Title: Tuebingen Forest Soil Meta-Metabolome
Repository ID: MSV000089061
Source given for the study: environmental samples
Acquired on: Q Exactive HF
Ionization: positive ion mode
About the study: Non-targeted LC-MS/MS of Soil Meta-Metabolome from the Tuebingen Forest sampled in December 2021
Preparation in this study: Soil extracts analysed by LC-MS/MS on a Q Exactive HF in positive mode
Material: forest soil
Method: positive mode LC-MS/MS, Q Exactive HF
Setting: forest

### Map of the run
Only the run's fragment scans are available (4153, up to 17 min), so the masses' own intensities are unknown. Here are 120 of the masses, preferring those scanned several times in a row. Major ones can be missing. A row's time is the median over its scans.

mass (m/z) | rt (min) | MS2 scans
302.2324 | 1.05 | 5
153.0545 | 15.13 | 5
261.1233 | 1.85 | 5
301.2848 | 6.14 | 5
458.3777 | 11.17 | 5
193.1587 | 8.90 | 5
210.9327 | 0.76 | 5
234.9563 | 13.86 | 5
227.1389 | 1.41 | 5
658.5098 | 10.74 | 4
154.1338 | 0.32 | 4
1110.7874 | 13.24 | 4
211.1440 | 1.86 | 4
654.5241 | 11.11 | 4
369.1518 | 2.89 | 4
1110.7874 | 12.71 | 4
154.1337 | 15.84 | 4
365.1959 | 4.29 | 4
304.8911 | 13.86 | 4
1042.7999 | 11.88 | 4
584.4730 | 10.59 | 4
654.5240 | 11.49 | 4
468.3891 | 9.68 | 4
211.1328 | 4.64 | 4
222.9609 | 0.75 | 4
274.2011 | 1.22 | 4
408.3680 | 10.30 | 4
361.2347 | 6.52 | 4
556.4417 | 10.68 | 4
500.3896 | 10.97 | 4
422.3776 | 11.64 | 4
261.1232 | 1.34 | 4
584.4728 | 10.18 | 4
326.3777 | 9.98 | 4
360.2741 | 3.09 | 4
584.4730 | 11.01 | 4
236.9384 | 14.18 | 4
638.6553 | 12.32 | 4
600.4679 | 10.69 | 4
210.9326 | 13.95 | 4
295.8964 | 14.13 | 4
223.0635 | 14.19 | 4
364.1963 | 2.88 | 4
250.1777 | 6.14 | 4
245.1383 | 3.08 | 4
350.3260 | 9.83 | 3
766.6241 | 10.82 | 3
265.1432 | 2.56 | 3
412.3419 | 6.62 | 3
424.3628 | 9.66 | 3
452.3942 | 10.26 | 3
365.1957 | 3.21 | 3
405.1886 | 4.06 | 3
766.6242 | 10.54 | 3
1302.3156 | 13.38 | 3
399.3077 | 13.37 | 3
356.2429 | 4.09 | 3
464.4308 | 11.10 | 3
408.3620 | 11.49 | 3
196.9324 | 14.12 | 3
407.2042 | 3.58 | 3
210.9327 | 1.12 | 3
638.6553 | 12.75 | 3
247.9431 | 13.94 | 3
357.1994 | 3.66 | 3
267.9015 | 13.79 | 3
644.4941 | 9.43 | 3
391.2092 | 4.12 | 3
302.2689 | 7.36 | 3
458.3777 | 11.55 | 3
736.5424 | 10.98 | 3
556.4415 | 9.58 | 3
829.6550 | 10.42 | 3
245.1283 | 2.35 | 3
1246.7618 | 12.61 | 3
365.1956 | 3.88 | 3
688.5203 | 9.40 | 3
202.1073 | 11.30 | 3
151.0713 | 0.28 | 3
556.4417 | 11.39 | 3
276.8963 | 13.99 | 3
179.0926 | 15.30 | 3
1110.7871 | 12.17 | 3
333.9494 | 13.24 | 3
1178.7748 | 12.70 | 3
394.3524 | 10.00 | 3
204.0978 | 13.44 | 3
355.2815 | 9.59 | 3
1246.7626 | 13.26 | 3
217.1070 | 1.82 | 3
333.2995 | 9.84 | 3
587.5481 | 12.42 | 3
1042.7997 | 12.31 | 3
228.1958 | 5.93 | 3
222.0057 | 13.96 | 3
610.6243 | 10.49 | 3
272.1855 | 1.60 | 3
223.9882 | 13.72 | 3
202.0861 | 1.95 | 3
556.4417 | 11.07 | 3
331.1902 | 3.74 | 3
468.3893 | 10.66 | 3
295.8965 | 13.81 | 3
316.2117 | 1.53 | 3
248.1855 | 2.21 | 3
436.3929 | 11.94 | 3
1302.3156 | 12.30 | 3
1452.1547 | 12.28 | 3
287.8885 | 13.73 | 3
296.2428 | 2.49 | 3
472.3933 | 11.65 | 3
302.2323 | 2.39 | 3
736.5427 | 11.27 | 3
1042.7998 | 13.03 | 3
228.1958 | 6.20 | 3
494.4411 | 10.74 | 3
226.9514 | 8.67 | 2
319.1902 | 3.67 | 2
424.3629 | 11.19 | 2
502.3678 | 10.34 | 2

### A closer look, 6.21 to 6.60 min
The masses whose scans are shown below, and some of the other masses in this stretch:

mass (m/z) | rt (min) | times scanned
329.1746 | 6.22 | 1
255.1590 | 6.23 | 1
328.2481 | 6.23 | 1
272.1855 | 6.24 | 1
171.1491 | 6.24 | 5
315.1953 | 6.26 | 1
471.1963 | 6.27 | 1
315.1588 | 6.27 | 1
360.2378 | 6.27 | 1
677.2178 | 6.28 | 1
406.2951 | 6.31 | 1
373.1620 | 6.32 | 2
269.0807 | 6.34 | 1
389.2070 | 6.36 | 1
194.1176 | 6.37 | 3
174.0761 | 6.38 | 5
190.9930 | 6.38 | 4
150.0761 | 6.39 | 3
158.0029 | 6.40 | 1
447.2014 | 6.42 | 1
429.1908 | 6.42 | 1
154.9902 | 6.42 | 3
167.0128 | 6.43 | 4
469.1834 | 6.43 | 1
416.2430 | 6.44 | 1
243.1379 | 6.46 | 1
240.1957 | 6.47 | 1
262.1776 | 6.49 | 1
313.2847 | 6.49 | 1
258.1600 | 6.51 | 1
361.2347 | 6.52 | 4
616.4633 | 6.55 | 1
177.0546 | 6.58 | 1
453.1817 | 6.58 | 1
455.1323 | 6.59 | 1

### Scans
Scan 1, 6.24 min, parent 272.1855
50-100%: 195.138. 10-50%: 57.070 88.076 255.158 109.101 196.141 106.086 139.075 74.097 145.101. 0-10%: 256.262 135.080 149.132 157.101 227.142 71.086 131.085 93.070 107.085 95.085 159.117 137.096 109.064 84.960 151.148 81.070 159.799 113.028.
The ion is C14H26NO4+. Confidence 0.95.
Fragment ions: 195.138: C12H19O2+ (C2H7NO2 lost) | 159.117: C12H15+ | 151.148: C11H19+ | 145.101: C11H13+ | 139.075: C8H11O2+ | 137.096: C9H13O+ | 135.080: C9H11O+ | 131.085: C10H11+ | 109.101: C8H13+ | 109.064: C7H9O+ | 107.085: C8H11+ | 95.085: C7H11+ | 93.070: C7H9+ | 81.070: C6H9+ | 71.086: C5H11+ | 57.070: C4H9+

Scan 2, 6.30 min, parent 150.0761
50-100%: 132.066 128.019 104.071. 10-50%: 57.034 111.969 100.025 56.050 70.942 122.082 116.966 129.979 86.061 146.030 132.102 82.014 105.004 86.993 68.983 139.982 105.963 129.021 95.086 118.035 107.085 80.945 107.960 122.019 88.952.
Likely formula C5H11NO4 ([M+H]+, ion C5H12NO4+). Much of the strong signal is not assigned to this ion.

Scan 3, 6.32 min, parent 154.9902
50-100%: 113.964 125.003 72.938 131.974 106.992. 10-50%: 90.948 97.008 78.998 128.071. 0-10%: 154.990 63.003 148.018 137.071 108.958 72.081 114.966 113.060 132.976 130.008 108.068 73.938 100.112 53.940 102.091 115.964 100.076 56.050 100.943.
Probably not a sample metabolite as such: iron adduct ion, FeC4H7N2O+. Confidence 0.90.

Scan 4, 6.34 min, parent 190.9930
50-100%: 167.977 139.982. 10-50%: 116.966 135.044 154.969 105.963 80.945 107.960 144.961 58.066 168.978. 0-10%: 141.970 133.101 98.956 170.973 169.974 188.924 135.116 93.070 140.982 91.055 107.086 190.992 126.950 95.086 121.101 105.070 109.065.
Reads as inorganic or metal-containing ion. Confidence 0.80.

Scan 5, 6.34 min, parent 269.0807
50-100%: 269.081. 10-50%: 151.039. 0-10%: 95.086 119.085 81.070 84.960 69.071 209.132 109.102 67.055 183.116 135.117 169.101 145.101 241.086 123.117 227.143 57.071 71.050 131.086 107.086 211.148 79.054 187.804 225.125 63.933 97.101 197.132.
Ion formula probably C16H13O4+.

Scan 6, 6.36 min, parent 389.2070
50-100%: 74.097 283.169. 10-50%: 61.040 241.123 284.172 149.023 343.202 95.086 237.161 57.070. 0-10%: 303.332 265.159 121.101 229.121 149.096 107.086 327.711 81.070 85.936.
Ion formula probably C21H29N2O5+. Confidence 0.66.
Fragment ions: 343.202: C20H27N2O3+ (CH2O2 lost) | 283.169: C19H23O2+ | 265.159: C19H21O+ | 241.123: C16H17O2+ | 237.161: C13H21N2O2+ | 149.096: C10H13O+ | 149.023: C8H5O3+ | 121.101: C9H13+ | 107.086: C8H11+ | 95.086: C7H11+ | 81.070: C6H9+ | 74.097: C4H12N+ | 57.070: C4H9+

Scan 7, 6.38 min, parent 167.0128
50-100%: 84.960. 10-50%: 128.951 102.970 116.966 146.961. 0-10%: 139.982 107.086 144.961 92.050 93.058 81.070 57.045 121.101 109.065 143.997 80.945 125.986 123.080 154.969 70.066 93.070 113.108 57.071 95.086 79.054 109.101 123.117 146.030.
Reads as inorganic or metal-containing ion. A better scan would help confirm this. Confidence 0.78.

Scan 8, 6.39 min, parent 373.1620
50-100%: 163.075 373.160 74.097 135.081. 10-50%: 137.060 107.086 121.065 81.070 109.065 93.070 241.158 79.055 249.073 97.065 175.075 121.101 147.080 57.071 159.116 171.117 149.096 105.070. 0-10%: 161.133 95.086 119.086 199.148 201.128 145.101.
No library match. No formula scored well. By mass alone: 171.117 C13H15+, 161.133 C12H17+, 149.096 C10H13O+, 145.101 C11H13+, 135.081 C9H11O+, 121.101 C9H13+, 121.065 C8H9O+, 119.086 C9H11+, 109.065 C7H9O+, 107.086 C8H11+, 105.070 C8H9+, 97.065 C6H9O+, 95.086 C7H11+, 93.070 C7H9+, 81.070 C6H9+, 79.055 C6H7+, 74.097 C4H12N+.

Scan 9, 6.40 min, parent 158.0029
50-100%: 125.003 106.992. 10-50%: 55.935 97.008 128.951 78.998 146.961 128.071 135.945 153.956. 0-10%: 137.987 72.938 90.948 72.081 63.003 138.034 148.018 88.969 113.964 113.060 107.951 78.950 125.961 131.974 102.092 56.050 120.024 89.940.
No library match. No formula scored well.

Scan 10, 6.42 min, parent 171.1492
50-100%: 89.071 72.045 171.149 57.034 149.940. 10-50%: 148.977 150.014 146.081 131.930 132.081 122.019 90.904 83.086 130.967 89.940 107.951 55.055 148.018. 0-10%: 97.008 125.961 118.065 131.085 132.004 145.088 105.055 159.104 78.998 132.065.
Likely formula C9H18N2O ([M+H]+, ion C9H19N2O+).

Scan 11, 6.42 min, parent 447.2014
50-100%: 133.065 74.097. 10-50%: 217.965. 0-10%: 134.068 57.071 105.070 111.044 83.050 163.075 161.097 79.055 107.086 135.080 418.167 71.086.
Ion formula probably C24H31O8+. Confidence 0.52.
Fragment ions: 133.065: C9H9O+ | 105.070: C8H9+ | 57.071: C4H9+

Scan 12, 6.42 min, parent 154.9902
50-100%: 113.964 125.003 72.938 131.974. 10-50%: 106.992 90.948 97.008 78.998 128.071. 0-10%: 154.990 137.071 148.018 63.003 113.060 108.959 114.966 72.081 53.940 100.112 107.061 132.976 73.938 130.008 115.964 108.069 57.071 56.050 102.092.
Probably not a sample metabolite as such: iron adduct ion, FeC4H7N2O+. Confidence 0.90.

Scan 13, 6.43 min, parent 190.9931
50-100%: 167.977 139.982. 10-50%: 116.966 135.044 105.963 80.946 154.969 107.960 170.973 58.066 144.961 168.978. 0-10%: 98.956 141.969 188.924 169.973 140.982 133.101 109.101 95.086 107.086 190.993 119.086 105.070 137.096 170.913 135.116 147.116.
Reads as inorganic or metal-containing ion. Confidence 0.80.

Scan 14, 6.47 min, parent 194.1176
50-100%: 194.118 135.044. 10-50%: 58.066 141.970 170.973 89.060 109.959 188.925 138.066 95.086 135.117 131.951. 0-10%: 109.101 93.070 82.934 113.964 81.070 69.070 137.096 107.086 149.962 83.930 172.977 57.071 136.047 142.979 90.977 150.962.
Likely formula C11H15NO2 ([M+H]+, ion C11H16NO2+). Confidence 0.74.
Fragment ions: 194.118: precursor | 137.096: C9H13O+ (C2H3NO lost) | 135.117: C10H15+ (CHNO2 lost) | 135.044: C8H7O2+ (C3H9N lost) | 109.101: C8H13+ (C3H3NO2 lost) | 107.086: C8H11+ (C3H5NO2 lost) | 95.086: C7H11+ (C4H5NO2 lost) | 93.070: C7H9+ | 81.070: C6H9+ | 69.070: C5H9+ | 58.066: C3H8N+ | 57.071: C4H9+

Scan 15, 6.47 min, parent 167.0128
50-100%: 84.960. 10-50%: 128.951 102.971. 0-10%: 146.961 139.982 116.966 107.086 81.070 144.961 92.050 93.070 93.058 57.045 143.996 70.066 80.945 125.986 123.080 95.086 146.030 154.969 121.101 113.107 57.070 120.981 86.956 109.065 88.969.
Reads as inorganic or metal-containing ion. A better scan would help confirm this. Confidence 0.78.

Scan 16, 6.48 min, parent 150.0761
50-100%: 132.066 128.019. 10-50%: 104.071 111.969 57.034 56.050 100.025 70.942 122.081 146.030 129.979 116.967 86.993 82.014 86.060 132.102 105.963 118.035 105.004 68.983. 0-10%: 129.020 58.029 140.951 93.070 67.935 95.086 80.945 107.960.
Likely formula C5H11NO4 ([M+H]+, ion C5H12NO4+). Much of the strong signal is not assigned to this ion.

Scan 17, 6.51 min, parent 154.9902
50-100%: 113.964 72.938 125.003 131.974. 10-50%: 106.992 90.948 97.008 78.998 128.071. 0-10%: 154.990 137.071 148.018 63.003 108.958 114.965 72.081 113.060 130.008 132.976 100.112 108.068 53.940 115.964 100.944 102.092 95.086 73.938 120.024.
Probably not a sample metabolite as such: iron adduct ion, FeC4H7N2O+. Confidence 0.90.

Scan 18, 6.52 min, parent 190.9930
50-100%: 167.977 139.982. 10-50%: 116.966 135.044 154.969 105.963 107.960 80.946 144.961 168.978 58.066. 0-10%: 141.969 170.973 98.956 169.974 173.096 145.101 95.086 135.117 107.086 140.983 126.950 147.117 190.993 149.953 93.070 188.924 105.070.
Reads as inorganic or metal-containing ion. Confidence 0.80.

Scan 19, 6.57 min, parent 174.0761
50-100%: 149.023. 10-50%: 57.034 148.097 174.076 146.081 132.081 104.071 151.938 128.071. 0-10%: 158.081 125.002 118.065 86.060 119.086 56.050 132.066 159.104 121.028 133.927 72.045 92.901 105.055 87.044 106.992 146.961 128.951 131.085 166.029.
The ion is C7H12NO4+.

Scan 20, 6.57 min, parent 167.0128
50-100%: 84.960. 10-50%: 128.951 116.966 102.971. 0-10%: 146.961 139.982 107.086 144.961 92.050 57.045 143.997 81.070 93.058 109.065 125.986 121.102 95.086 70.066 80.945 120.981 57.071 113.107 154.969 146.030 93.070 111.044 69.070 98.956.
Reads as inorganic or metal-containing ion. A better scan would help confirm this. Confidence 0.78.

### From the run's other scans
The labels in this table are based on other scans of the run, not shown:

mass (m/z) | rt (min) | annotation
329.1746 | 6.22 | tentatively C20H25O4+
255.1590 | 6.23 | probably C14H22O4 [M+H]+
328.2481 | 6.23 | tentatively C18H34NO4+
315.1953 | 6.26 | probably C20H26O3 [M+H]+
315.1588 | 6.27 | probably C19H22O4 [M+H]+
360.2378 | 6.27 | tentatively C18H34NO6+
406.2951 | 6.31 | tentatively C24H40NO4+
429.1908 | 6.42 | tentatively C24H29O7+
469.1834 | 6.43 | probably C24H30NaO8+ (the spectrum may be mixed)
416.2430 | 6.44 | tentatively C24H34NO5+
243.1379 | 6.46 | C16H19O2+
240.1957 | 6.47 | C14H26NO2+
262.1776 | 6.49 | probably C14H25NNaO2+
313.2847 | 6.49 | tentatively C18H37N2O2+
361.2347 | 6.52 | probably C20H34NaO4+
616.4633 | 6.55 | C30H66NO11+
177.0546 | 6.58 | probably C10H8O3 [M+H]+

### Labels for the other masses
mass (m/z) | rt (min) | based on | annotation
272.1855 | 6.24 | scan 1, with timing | probably [M+NH4]+ of the molecule that gives 255.1590 (C14H22O4)
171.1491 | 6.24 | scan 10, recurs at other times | probably C9H18N2O [M+H]+ (perhaps background, or a peak's tail)
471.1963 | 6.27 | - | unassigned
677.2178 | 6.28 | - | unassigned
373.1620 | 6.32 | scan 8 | unassigned
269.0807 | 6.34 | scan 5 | tentatively C16H13O4+
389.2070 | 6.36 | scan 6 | tentatively C21H29N2O5+
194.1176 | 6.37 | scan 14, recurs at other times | probably C11H15NO2 [M+H]+ (perhaps background, or a peak's tail)
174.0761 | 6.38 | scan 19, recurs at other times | probably C7H12NO4+ (perhaps background, or a peak's tail)
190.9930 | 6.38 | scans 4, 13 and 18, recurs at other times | probably an inorganic or metal-containing ion (perhaps background, or a peak's tail)
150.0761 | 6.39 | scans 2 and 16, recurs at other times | probably C5H11NO4 [M+H]+ (the spectrum may be mixed) (perhaps background, or a peak's tail)
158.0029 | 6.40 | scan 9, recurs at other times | unassigned (perhaps background, or a peak's tail)
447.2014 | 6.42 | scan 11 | tentatively C24H31O8+
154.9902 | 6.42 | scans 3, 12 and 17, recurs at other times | probably an iron adduct ion (perhaps background, or a peak's tail)
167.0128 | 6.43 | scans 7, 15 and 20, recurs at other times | probably an inorganic or metal-containing ion (perhaps background, or a peak's tail)
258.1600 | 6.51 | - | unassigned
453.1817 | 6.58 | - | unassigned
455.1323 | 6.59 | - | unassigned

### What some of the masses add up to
- At 6.23 min, 2 masses probably come from one molecule, C14H22O4: 255.1590 [M+H]+ and 272.1855 [M+NH4]+.